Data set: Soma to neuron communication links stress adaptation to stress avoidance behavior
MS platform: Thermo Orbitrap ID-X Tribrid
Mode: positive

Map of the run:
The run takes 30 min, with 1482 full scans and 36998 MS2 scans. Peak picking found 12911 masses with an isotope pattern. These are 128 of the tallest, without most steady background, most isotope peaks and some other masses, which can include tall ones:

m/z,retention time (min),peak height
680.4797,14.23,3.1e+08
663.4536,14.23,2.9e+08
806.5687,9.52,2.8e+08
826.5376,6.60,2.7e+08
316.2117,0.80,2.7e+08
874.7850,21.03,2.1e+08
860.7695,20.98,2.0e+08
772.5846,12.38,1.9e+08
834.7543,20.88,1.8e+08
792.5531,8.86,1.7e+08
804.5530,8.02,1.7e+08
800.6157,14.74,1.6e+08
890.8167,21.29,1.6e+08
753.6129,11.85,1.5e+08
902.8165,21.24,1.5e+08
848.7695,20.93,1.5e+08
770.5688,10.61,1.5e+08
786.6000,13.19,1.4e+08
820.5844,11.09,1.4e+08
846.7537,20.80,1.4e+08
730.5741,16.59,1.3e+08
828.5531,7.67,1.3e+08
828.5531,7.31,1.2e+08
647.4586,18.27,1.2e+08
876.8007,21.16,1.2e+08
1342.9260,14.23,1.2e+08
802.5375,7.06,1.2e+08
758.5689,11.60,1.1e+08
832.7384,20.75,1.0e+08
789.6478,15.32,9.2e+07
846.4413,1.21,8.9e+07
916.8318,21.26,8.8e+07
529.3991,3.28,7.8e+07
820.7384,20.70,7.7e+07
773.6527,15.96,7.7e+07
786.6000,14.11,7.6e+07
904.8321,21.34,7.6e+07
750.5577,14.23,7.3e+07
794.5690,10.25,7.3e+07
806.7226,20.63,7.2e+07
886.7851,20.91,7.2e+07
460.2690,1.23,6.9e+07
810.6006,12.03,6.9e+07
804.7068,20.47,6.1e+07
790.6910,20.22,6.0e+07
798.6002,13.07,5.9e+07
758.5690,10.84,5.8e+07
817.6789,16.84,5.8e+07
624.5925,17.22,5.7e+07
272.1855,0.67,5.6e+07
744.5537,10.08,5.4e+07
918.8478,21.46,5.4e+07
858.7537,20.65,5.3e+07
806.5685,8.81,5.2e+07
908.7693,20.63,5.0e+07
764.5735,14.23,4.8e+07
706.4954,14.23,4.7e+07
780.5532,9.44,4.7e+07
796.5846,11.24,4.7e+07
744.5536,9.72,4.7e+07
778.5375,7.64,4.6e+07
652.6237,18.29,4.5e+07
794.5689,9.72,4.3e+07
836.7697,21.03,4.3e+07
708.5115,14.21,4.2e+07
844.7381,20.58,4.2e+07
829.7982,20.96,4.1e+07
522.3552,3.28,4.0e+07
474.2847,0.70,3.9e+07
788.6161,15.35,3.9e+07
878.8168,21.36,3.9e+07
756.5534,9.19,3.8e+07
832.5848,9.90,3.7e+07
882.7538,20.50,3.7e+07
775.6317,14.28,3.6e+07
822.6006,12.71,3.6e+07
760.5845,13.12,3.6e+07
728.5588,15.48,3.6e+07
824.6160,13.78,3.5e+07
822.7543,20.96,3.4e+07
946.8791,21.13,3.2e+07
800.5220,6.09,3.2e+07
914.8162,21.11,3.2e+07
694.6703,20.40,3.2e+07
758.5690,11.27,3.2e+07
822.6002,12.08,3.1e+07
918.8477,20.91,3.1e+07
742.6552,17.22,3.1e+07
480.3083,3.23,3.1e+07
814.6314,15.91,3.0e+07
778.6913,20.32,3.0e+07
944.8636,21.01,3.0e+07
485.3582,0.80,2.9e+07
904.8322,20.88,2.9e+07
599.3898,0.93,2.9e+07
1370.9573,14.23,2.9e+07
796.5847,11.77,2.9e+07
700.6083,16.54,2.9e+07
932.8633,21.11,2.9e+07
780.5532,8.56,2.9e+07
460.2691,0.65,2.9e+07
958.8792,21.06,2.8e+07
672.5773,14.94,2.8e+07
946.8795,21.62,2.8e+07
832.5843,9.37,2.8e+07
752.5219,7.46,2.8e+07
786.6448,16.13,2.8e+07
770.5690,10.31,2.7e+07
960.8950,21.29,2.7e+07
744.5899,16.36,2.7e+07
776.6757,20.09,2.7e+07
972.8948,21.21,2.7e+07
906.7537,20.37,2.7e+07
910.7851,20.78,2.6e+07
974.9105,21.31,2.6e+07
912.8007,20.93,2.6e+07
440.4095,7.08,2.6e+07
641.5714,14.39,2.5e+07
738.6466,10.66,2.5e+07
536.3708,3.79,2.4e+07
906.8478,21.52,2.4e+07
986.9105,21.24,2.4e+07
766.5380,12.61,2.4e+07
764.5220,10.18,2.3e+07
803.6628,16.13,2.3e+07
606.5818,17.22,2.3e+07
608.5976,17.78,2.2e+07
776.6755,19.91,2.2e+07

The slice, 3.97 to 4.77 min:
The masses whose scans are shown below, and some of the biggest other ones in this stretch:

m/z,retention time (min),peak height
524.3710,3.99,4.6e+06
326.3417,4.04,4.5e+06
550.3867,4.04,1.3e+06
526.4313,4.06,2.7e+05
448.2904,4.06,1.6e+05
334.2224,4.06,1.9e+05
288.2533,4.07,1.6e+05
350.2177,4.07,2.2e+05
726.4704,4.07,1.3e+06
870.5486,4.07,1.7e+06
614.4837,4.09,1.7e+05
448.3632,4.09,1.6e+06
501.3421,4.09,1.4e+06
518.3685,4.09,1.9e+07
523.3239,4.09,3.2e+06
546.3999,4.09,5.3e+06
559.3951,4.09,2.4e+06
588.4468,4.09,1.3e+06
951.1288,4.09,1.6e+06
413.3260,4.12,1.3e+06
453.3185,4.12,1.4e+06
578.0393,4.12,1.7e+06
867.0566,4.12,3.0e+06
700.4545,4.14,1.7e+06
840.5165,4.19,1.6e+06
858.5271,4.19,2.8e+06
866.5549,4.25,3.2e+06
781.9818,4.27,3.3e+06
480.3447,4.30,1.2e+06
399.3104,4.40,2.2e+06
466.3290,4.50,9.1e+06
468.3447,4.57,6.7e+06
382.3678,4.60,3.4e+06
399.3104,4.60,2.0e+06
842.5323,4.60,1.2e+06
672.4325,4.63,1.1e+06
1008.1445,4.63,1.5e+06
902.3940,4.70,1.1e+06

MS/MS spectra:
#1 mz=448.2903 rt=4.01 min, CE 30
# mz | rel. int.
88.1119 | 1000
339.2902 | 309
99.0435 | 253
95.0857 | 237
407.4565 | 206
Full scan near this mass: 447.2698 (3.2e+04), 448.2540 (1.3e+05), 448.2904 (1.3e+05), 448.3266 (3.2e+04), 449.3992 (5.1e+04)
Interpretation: Small ions: 99.0435 C5H7O2+, 95.0857 C7H11+, 88.1119 C5H14N+. No confident formula. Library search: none. The spectrum may be mixed.

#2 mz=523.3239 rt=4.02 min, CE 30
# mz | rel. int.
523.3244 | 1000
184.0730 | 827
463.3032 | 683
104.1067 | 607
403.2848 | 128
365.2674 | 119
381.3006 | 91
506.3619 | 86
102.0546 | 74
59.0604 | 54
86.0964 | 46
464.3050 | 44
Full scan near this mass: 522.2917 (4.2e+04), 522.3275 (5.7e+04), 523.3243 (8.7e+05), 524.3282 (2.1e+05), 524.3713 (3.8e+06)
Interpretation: Small ions: 104.1067 C5H14NO+, 102.0546 C4H8NO2+, 86.0964 C5H12N+, 59.0604 C2H7N2+. Ranked ion formulas (unconfirmed): C28H44N4NaO4+ 0.08. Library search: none.

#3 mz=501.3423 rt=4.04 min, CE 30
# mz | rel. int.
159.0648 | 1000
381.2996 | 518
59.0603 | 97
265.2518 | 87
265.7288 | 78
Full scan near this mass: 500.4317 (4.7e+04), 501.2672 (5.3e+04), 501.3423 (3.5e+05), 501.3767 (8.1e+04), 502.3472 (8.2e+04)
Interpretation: [M+H]+ of C27H48O8; a weak lead is 2,3-diacetyloxypropyl 9-acetyloxyoctadecanoate, CCCCCCCCCC(CCCCCCCC(=O)OCC(COC(C)=O)OC(C)=O)OC(C)=O or something close to it. Estimated probability 0.52.
Fragment ions: m/z 159.0648 C7H11O4+; m/z 265.2518 C18H33O+; m/z 381.2996 C23H41O4+

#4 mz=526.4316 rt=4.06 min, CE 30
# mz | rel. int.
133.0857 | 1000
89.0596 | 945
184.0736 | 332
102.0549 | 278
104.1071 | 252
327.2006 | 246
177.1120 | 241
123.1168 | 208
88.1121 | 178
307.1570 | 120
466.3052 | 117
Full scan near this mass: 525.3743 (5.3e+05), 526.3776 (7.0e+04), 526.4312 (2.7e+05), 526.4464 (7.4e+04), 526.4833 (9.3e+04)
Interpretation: Small ions: 133.0857 C6H13O3+, 123.1168 C9H15+, 104.1071 C5H14NO+, 102.0549 C4H8NO2+, 89.0596 C4H9O2+, 88.1121 C5H14N+. No confident formula. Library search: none. The spectrum may be mixed.

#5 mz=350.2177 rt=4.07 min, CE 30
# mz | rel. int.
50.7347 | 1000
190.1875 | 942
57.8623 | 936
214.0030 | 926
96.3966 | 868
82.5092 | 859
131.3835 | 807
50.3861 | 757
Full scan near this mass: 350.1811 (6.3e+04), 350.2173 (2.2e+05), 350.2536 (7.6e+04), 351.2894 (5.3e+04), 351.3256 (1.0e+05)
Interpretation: Best ion formula, uncertain: C16H32NO7+. A better scan would help confirm this. Some main peaks are unassigned, so the spectrum may be mixed.

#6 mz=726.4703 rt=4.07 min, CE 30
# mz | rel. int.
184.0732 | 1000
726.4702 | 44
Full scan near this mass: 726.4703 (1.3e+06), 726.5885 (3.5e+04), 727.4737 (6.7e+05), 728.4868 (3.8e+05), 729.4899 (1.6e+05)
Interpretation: Best ion formula, uncertain: C39H69NO9P+. Another ion of the same compound would help confirm this. Estimated probability 0.79.
Fragment ions: m/z 184.0732 C5H15NO4P+; m/z 726.4702 precursor

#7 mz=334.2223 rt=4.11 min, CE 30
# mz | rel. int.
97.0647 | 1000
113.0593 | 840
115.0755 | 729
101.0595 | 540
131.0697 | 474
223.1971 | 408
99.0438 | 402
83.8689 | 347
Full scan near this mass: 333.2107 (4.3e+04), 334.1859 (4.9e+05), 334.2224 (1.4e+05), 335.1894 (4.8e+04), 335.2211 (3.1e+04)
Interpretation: Likely formula C16H28O6 ([M+NH4]+, ion C16H32NO6+). Estimated probability 0.74. The spectrum may be mixed.
Fragment ions: m/z 97.0647 C6H9O+; m/z 99.0438 C5H7O2+; m/z 101.0595 C5H9O2+; m/z 113.0593 C6H9O2+; m/z 115.0755 C6H11O2+; m/z 131.0697 C6H11O3+

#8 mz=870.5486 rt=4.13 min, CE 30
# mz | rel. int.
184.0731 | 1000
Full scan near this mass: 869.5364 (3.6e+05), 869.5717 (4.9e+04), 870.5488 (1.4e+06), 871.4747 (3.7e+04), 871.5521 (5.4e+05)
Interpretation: Best ion formula, uncertain: C46H81NO12P+. Estimated probability 0.82.
Ranked candidates for C46H81NO12P [M+H]+: CCCCCC(O)C=CC1C(=O)CC(O)C1CCCCCCC(=O)OCC(COP(=O)(O)OCC[N+](C)(C)C)OC(=O)CCCCCCCCc1oc(CCC)c(C)c1C, p=0.06; CCCCCC(O)C=CC1C(=O)CC(O)C1CCCCCCC(=O)OC(COC(=O)CCCCCCCCc1oc(CCC)c(C)c1C)COP(=O)(O)OCC[N+](C)(C)C, p=0.06; none of these, p=0.88
Fragment ions: m/z 184.0731 C5H15NO4P+

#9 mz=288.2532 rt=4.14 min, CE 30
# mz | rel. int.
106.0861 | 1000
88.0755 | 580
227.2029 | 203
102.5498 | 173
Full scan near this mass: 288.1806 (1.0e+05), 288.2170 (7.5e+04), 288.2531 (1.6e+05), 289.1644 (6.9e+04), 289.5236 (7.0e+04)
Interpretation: Lauryl diethanolamide, CCCCCCCCCCCC(=O)N(CCO)CCO or a close isomer (C16H33NO3, [M+H]+). Estimated probability 0.99. The spectrum may be mixed.
Ranked candidates for C16H33NO3 [M+H]+: Lauryl diethanolamide, CCCCCCCCCCCC(=O)N(CCO)CCO, p=0.16; none of these, p=0.84
Fragment ions: m/z 88.0755 C4H10NO+; m/z 106.0861 C4H12NO2+

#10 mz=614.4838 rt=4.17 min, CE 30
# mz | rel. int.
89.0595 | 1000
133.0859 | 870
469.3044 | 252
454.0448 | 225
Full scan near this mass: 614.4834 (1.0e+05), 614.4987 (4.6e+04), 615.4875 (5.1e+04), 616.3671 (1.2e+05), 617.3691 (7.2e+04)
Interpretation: Likely formula C31H64O10 ([M+NH4]+, ion C31H68NO10+). Estimated probability 0.72.
Ranked candidates for C31H64O10 [M+NH4]+: CCCCCCCCCCCCCOCCOCCOCCOCCOCCOCCOCCOCCOCCO, p=0.26; none of these, p=0.74
Fragment ions: m/z 89.0595 C4H9O2+; m/z 133.0859 C6H13O3+

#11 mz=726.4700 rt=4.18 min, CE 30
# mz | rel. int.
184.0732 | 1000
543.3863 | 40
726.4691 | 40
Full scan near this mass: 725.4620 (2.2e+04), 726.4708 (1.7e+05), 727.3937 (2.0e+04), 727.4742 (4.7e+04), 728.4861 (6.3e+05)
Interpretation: A weak lead: PS O-33:5, C39H68NO9P, [M+H]+. Estimated probability 0.55.
Fragment ions: m/z 184.0732 C5H15NO4P+; m/z 726.4691 precursor

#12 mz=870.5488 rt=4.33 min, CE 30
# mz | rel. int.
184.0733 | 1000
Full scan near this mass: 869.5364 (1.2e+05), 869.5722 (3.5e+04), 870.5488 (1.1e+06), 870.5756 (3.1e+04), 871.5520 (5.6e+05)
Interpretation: Best ion formula, uncertain: C46H81NO12P+. Estimated probability 0.82.
Ranked candidates for C46H81NO12P [M+H]+: CCCCCC(O)C=CC1C(=O)CC(O)C1CCCCCCC(=O)OCC(COP(=O)(O)OCC[N+](C)(C)C)OC(=O)CCCCCCCCc1oc(CCC)c(C)c1C, p=0.06; CCCCCC(O)C=CC1C(=O)CC(O)C1CCCCCCC(=O)OC(COC(=O)CCCCCCCCc1oc(CCC)c(C)c1C)COP(=O)(O)OCC[N+](C)(C)C, p=0.06; none of these, p=0.88
Fragment ions: m/z 184.0733 C5H15NO4P+

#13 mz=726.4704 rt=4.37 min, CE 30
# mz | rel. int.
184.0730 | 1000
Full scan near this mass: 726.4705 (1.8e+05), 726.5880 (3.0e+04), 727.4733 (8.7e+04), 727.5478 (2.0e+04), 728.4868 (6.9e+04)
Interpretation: A weak lead: PS O-33:5, C39H68NO9P, [M+H]+. Estimated probability 0.67.
Fragment ions: m/z 184.0730 C5H15NO4P+

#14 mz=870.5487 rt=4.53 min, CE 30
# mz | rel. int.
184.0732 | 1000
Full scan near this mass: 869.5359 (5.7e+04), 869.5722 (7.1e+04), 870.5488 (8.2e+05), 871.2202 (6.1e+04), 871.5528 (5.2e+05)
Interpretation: Best ion formula, uncertain: C46H81NO12P+. Estimated probability 0.82.
Ranked candidates for C46H81NO12P [M+H]+: CCCCCC(O)C=CC1C(=O)CC(O)C1CCCCCCC(=O)OCC(COP(=O)(O)OCC[N+](C)(C)C)OC(=O)CCCCCCCCc1oc(CCC)c(C)c1C, p=0.06; CCCCCC(O)C=CC1C(=O)CC(O)C1CCCCCCC(=O)OC(COC(=O)CCCCCCCCc1oc(CCC)c(C)c1C)COP(=O)(O)OCC[N+](C)(C)C, p=0.06; none of these, p=0.88
Fragment ions: m/z 184.0732 C5H15NO4P+

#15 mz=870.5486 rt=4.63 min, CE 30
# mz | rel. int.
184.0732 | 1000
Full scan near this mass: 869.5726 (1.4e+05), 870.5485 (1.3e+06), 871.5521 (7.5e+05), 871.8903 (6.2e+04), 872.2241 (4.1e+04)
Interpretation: Best ion formula, uncertain: C46H81NO12P+. Estimated probability 0.76.
Ranked candidates: CCCCCC(O)C=CC1C(=O)CC(O)C1CCCCCCC(=O)OC(COC(=O)CCCCCCCCc1oc(CCC)c(C)c1C)COP(=O)(O)OCC[N+](C)(C)C as [M+H]+, p=0.15; CCCCCC(O)C=CC1C(=O)CC(O)C1CCCCCCC(=O)OCC(COP(=O)(O)OCC[N+](C)(C)C)OC(=O)CCCCCCCCc1oc(CCC)c(C)c1C as [M+H]+, p=0.08; CCC=CCC(C=CC1C2CC(OO2)C1CC=CCCCC(=O)OC(COC(=O)CCCCCCCC=CCCCCCCCC)COP(=O)([O-])OCC[N+](C)(C)C)OO as [M+H]+, p=0.03; none of these, p=0.74
Fragment ions: m/z 184.0732 C5H15NO4P+

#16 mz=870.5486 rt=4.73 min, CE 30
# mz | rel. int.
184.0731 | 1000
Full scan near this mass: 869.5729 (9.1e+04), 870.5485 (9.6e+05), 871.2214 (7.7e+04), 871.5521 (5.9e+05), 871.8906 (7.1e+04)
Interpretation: Best ion formula, uncertain: C46H81NO12P+. Estimated probability 0.82.
Ranked candidates for C46H81NO12P [M+H]+: CCCCCC(O)C=CC1C(=O)CC(O)C1CCCCCCC(=O)OCC(COP(=O)(O)OCC[N+](C)(C)C)OC(=O)CCCCCCCCc1oc(CCC)c(C)c1C, p=0.06; CCCCCC(O)C=CC1C(=O)CC(O)C1CCCCCCC(=O)OC(COC(=O)CCCCCCCCc1oc(CCC)c(C)c1C)COP(=O)(O)OCC[N+](C)(C)C, p=0.06; none of these, p=0.88
Fragment ions: m/z 184.0731 C5H15NO4P+

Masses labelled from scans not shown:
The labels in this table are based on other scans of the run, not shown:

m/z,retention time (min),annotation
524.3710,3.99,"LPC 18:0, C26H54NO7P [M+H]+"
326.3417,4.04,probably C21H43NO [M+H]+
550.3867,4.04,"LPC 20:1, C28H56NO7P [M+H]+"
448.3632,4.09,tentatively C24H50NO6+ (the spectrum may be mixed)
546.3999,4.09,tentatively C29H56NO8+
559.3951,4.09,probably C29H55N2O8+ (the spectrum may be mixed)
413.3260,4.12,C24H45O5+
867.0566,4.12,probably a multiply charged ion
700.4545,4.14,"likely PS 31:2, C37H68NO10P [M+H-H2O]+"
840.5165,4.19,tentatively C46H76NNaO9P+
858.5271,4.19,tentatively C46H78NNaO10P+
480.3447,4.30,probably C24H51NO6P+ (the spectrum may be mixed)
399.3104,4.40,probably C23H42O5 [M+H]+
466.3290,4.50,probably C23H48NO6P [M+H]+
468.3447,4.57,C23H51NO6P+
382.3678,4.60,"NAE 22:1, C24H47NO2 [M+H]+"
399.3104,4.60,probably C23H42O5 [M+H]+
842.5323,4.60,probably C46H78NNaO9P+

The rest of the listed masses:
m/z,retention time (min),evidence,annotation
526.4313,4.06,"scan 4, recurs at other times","unknown (perhaps background, or a peak's tail)"
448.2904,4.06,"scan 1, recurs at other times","unknown (perhaps background, or a peak's tail)"
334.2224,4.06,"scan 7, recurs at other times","probably C16H28O6 [M+NH4]+ (the spectrum may be mixed) (perhaps background, or a peak's tail)"
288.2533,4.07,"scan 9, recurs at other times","Lauryl diethanolamide or an isomer, C16H33NO3 [M+H]+ (the spectrum may be mixed), usually a lab contaminant (perhaps background, or a peak's tail)"
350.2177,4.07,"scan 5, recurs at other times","tentatively C16H32NO7+ (the spectrum may be mixed) (perhaps background, or a peak's tail)"
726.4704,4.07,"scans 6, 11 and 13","tentatively PS O-33:5, C39H68NO9P [M+H]+"
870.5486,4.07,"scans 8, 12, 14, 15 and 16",tentatively C46H81NO12P+
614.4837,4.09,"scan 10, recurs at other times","probably C31H64O10 [M+NH4]+ (perhaps background, or a peak's tail)"
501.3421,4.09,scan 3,"tentatively 2,3-diacetyloxypropyl 9-acetyloxyoctadecanoate or an isomer, C27H48O8 [M+H]+"
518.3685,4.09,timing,probably [M+NH4]+ of the molecule that gives 501.3421 (C27H48O8)
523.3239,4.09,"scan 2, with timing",probably [M+Na]+ of the molecule that gives 501.3421 (C27H48O8)
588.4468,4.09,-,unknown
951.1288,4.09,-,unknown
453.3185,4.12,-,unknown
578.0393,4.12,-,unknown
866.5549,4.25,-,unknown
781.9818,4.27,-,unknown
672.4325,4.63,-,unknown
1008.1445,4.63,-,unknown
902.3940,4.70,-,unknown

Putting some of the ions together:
- At 4.09 min, 3 masses probably come from one molecule, tentatively 2,3-diacetyloxypropyl 9-acetyloxyoctadecanoate or an isomer (C27H48O8): 501.3421 [M+H]+, 523.3239 [M+Na]+ and 518.3685 [M+NH4]+.